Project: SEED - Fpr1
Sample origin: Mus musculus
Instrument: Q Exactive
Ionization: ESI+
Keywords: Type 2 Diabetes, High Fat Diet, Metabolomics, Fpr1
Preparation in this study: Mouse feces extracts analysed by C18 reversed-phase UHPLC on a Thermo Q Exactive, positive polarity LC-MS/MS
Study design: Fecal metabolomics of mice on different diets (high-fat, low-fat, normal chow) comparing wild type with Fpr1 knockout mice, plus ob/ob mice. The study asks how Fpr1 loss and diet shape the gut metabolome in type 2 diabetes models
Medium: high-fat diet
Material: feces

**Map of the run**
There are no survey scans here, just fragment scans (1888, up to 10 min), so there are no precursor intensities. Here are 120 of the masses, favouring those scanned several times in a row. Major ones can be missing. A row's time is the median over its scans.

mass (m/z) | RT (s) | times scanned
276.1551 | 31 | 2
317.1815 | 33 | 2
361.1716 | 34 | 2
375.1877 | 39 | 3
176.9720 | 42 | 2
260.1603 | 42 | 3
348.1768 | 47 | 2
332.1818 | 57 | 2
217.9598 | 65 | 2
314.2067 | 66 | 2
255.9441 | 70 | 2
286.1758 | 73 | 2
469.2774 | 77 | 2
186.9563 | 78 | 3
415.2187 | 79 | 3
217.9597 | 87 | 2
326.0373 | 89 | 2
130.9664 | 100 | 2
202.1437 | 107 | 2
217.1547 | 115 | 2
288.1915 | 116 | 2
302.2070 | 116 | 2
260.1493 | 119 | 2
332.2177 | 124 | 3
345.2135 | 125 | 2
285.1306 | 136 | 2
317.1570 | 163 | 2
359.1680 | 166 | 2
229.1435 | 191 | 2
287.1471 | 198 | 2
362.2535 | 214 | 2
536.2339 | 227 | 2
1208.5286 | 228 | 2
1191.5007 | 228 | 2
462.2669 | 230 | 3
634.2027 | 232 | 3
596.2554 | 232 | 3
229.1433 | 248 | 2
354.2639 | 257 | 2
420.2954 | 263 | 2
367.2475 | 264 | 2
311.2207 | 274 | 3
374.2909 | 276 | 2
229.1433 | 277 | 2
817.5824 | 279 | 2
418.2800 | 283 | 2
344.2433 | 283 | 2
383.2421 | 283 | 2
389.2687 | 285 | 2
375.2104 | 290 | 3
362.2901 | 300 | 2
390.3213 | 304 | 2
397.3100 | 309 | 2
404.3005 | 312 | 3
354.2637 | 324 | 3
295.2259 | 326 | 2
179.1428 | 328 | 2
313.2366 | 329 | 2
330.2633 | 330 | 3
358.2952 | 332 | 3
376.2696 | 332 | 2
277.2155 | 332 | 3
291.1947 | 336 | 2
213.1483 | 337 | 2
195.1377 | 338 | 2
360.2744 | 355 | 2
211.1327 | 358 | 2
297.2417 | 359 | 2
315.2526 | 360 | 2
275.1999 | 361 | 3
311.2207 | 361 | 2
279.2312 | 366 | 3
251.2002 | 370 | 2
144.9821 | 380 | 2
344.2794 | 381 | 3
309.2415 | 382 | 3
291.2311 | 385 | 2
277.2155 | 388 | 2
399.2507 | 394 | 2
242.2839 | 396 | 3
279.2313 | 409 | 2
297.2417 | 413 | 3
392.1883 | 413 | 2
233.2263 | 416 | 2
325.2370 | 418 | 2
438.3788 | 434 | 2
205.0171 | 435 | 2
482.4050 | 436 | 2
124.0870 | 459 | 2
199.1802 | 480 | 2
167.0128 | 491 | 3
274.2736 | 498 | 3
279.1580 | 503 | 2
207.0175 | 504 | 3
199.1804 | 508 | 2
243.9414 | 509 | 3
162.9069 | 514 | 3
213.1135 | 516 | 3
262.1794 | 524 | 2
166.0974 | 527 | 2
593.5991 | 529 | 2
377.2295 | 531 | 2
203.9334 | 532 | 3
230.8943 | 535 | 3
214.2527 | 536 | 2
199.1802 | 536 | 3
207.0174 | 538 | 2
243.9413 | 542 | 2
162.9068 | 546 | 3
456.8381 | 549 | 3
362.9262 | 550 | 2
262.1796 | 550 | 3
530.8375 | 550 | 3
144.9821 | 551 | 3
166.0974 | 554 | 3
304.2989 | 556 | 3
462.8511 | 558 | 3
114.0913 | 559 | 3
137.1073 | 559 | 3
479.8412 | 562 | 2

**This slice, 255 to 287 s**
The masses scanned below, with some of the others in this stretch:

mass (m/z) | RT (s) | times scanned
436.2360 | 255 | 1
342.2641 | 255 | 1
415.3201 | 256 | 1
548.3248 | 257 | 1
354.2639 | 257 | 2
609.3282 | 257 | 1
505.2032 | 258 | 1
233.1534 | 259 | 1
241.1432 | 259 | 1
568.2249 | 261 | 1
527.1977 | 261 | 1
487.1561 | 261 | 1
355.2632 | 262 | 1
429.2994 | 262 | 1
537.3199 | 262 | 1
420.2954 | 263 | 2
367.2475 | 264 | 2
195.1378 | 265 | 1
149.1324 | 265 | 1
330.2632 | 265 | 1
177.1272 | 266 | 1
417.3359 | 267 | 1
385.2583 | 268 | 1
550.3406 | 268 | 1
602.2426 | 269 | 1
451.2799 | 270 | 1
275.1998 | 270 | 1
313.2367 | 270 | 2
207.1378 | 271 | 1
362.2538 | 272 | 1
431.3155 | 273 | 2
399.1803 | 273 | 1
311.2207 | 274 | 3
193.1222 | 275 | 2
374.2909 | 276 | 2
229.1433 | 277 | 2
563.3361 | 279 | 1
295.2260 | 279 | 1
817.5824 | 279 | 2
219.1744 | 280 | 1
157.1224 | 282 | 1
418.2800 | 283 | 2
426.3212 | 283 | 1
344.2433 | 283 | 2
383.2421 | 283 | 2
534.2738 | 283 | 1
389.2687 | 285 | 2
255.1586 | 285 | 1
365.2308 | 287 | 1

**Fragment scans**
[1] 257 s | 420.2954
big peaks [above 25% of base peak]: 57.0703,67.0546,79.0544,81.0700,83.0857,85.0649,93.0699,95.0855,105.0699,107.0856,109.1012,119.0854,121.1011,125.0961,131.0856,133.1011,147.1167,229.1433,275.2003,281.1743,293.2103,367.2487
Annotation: C21H42NO7+; most likely C21H38O7 as [M+NH4]+. No structure assigned. (p = 0.98)

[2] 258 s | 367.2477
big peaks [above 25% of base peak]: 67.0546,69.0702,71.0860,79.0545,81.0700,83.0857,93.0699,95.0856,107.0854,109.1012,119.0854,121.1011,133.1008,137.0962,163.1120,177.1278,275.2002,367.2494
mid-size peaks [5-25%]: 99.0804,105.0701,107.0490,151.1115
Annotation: Comes out with scan 1, and together they fit one molecule, C21H38O7, as [M+NH4]+ there and [M+H-2H2O]+ here. The ion is then C21H35O5+.

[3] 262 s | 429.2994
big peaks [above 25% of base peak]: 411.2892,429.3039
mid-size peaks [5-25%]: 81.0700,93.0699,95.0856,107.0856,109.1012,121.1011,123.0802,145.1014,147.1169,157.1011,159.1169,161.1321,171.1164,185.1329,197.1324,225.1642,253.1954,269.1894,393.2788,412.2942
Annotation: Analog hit: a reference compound | CC(CCCC(CO)C(=O)O)C1CCC2C3C(O)CC4CC(O)CCC4(C)C3CC(O)C12C | [M+H-2H2O]+ | delta -2.0157 | -H2. Ion formula C27H41O4+. The scaffold is a hypothesis.

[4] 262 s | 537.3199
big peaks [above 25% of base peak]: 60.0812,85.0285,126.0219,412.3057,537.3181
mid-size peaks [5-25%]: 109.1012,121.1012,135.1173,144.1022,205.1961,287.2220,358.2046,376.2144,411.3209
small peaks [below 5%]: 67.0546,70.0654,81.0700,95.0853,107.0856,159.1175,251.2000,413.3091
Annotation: C25H49N2O8S+; most likely C25H48N2O8S as [M+H]+. No structure assigned. (p = 0.97). Likely class: Fatty Acyls.
Candidates for C25H48N2O8S [M+H]+, with the chance of each:
  C[N+](C)(C)CC(CC(=O)[O-])OC(=O)CCCCCCCCCCCCCCC(=O)NCCS(=O)(=O)O (in silico), p=0.21
  other, p=0.79

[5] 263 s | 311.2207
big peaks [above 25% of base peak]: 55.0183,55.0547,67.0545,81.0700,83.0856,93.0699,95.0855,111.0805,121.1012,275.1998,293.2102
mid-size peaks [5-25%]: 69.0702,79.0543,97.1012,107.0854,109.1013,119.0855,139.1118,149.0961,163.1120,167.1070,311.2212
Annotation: The ion is C18H31O4+. (p = 0.99)

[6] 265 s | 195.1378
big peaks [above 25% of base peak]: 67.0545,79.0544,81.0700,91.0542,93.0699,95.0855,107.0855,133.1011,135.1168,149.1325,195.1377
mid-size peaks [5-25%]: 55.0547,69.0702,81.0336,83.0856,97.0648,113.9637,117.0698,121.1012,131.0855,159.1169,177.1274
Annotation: The ion is C12H19O2+. (p = 1.00)

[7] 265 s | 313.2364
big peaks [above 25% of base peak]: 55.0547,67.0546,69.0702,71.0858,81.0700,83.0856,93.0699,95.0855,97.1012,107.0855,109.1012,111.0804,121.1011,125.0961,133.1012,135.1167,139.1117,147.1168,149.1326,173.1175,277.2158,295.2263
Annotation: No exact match. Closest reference: FA 18:2;O3 ([M+H-H2O]+ 311.2217), shifted by +2.0157 (+H2). Ion formula C18H33O4+. Suggests two more hydrogens (a reduced form). Treat the relationship as a lead only.

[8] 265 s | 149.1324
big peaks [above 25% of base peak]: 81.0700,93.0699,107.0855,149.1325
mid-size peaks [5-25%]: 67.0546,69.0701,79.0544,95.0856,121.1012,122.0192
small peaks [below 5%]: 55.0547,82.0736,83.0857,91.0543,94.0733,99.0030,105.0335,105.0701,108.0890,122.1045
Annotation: The ion is C11H17+. (p = 1.00)

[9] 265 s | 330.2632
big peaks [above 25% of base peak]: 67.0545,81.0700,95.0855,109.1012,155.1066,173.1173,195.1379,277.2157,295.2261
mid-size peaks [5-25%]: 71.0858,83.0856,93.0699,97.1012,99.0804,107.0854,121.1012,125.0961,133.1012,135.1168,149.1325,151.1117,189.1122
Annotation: C18H36NO4+; most likely C18H32O4 as [M+NH4]+. No structure assigned. (p = 0.97)

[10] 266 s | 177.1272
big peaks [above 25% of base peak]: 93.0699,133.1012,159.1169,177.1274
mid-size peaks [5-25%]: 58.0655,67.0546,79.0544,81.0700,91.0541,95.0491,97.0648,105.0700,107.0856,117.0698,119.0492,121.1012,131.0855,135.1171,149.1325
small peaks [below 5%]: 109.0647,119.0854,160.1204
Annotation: The ion is C12H17O+. (p = 1.00)

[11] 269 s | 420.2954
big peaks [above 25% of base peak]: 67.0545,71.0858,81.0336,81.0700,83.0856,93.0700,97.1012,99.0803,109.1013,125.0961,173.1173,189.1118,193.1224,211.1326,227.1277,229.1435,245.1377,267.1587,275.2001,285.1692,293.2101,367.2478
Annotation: C21H42NO7+; most likely C21H38O7 as [M+NH4]+. No structure assigned. (p = 0.98) Likely class: Fatty Acyls.

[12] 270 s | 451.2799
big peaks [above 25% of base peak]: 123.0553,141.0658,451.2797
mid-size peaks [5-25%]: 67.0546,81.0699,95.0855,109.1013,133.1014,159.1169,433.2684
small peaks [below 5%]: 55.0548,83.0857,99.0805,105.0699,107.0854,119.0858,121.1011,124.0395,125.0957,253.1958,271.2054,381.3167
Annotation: Neutral losses: H2O to 433.2684. Ion formula probably C27H40NaO4+. Another ion of the same compound would help confirm this.

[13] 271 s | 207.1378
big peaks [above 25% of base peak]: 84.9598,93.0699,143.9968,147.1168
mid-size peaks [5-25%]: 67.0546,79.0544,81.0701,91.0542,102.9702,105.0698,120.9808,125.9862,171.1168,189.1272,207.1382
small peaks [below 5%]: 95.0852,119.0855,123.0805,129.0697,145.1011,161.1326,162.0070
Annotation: Neutral losses: 2 H2O to 171.1168, C2H4O2 to 147.1168. The ion is C13H19O2+. Much of the strong signal is not assigned to this ion.

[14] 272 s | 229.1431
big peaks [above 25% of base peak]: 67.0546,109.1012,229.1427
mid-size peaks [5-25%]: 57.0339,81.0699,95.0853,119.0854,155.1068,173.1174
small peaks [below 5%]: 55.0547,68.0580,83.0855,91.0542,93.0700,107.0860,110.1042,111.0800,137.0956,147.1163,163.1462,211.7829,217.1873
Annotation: C12H21O4+; most likely C12H20O4 as [M+H]+. No structure assigned. (p = 0.95)

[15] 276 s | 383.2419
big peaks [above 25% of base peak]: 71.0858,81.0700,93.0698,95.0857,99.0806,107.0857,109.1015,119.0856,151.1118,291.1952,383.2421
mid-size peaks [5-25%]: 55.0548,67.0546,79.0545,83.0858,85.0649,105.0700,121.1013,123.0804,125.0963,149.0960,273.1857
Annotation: Ion formula probably C21H35O6+. (p = 0.87)

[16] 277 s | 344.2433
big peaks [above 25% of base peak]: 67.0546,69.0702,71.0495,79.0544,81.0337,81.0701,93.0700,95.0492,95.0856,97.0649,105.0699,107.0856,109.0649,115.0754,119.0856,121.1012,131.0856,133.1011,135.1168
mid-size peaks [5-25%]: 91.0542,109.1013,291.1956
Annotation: C18H34NO5+; most likely C18H30O5 as [M+NH4]+. No structure assigned. (p = 0.97)

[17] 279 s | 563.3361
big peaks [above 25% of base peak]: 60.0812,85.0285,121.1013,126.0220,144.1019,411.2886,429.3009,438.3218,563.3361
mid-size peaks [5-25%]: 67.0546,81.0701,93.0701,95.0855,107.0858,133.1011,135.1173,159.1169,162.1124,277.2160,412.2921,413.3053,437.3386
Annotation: C27H51N2O8S+; most likely C27H50N2O8S as [M+H]+. No structure assigned. (p = 0.92).
Candidates for C27H50N2O8S [M+H]+, with the chance of each:
  C[N+](C)(C)CC(CC(=O)[O-])OC(=O)CCCCCCCC=CCCCCCCCC(=O)NCCS(=O)(=O)O (in silico), p=0.19
  other, p=0.81

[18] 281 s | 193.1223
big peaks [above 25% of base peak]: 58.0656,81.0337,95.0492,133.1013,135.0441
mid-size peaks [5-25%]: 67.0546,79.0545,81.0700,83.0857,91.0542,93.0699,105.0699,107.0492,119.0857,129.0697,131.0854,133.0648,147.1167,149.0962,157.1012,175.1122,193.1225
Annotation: Comes out with scan 14, and the two masses fit one molecule, C12H20O4, as [M+H]+ there and [M+H-2H2O]+ here. That would make the ion C12H17O2+.

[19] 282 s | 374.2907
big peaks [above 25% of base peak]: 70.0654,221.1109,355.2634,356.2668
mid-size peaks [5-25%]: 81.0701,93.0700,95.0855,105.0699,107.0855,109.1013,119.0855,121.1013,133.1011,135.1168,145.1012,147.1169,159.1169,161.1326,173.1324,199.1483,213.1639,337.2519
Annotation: By mass alone: 161.1326 C12H17+, 159.1169 C12H15+, 147.1169 C11H15+, 95.0855 C7H11+, 70.0654 C4H8N+.

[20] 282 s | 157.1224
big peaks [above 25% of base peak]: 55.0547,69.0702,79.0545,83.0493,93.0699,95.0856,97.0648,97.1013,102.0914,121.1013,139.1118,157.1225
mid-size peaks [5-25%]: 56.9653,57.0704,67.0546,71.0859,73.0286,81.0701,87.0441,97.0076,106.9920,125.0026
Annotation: C9H17O2+; most likely C9H16O2 as [M+H]+. No structure assigned. (p = 0.96)

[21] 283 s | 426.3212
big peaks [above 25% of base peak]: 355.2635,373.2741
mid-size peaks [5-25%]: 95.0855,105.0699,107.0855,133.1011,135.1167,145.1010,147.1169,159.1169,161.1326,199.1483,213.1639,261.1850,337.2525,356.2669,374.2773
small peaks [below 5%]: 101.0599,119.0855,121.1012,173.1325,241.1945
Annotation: Likely Muricholic acid, CC(CCC(=O)O)C1CCC2C3C(O)C(O)C4CC(O)CCC4(C)C3CCC12C (C24H40O5, [M+NH4]+). (p = 0.73). Likely class: Steroids and steroid derivatives.
Candidates for C24H40O5 [M+NH4]+, with the chance of each:
  Muricholic acid, CC(CCC(=O)O)C1CCC2C3C(O)C(O)C4CC(O)CCC4(C)C3CCC12C, p=0.73
  CC(CCC(=O)O)C1CCC2C3C(O)CC4CC(O)CCC4(C)C3C(O)CC12C, p=0.05
  other, p=0.22

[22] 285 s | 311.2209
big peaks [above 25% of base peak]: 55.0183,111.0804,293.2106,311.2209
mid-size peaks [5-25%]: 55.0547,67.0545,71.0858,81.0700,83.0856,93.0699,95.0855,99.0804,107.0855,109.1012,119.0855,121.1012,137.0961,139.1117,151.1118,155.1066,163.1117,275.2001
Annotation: The ion is C18H31O4+. (p = 0.99)

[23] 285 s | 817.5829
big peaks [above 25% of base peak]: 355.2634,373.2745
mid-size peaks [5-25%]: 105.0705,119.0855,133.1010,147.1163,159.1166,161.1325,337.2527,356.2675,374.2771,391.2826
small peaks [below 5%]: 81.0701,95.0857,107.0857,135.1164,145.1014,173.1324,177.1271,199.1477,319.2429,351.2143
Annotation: Comes out with scan 21, and together they fit one molecule, C24H40O5, as [M+NH4]+ there and [2M+H]+ here. That would make the ion C48H81O10+.

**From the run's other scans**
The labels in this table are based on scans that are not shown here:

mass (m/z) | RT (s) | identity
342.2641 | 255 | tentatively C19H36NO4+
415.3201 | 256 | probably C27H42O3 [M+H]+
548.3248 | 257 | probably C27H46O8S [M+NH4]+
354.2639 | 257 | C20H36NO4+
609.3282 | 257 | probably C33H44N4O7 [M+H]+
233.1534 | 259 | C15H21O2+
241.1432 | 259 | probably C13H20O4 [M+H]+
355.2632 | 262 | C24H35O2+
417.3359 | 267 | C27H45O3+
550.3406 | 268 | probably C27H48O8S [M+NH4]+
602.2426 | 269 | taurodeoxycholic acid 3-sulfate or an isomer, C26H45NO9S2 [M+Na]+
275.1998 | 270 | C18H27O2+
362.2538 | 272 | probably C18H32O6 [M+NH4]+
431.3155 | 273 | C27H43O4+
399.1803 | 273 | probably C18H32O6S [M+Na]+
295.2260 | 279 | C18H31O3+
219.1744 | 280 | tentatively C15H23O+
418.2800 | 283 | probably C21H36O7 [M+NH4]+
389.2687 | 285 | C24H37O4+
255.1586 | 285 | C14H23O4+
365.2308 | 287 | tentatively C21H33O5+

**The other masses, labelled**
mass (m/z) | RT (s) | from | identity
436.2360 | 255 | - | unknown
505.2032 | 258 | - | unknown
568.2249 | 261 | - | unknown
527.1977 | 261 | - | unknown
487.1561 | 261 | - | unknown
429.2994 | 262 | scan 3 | C27H41O4+
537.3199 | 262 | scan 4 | probably C25H48N2O8S [M+H]+
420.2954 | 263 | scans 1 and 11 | probably C21H38O7 [M+NH4]+
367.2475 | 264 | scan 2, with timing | probably [M+H-2H2O]+ of the molecule that gives 420.2954 (C21H38O7)
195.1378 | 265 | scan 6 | C12H19O2+
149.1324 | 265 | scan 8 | C11H17+
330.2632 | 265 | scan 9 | probably C18H32O4 [M+NH4]+
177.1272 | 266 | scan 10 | C12H17O+
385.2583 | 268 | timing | probably [M+H-H2O]+ of the molecule that gives 420.2954 (C21H38O7)
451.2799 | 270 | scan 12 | tentatively C27H40NaO4+
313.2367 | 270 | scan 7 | C18H33O4+
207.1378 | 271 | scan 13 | probably C13H19O2+ (the spectrum may be mixed)
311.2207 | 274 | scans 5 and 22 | C18H31O4+
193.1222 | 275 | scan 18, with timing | probably [M+H-2H2O]+ of the molecule that gives 229.1433 (C12H20O4)
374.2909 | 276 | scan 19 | unknown
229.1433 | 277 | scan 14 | probably C12H20O4 [M+H]+
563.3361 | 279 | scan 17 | probably C27H50N2O8S [M+H]+
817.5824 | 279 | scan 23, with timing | probably [2M+H]+ of the molecule that gives 426.3212 (likely Muricholic acid)
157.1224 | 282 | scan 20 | probably C9H16O2 [M+H]+
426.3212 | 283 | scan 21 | likely Muricholic acid, C24H40O5 [M+NH4]+
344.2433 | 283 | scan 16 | probably C18H30O5 [M+NH4]+
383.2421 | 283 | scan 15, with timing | probably [M+H-H2O]+ of the molecule that gives 418.2800 (C21H36O7)
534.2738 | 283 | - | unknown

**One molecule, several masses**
- At 263 s, 3 masses probably come from one molecule, C21H38O7: 420.2954 [M+NH4]+, 385.2583 [M+H-H2O]+ and 367.2475 [M+H-2H2O]+.
- At 277 s, 2 masses probably come from one molecule, C12H20O4: 229.1433 [M+H]+ and 193.1222 [M+H-2H2O]+.
- At 283 s, 2 masses probably come from one molecule, C21H36O7: 418.2800 [M+NH4]+ and 383.2421 [M+H-H2O]+.
- At 283 s, 2 masses probably come from one molecule, likely Muricholic acid (C24H40O5): 426.3212 [M+NH4]+ and 817.5824 [2M+H]+.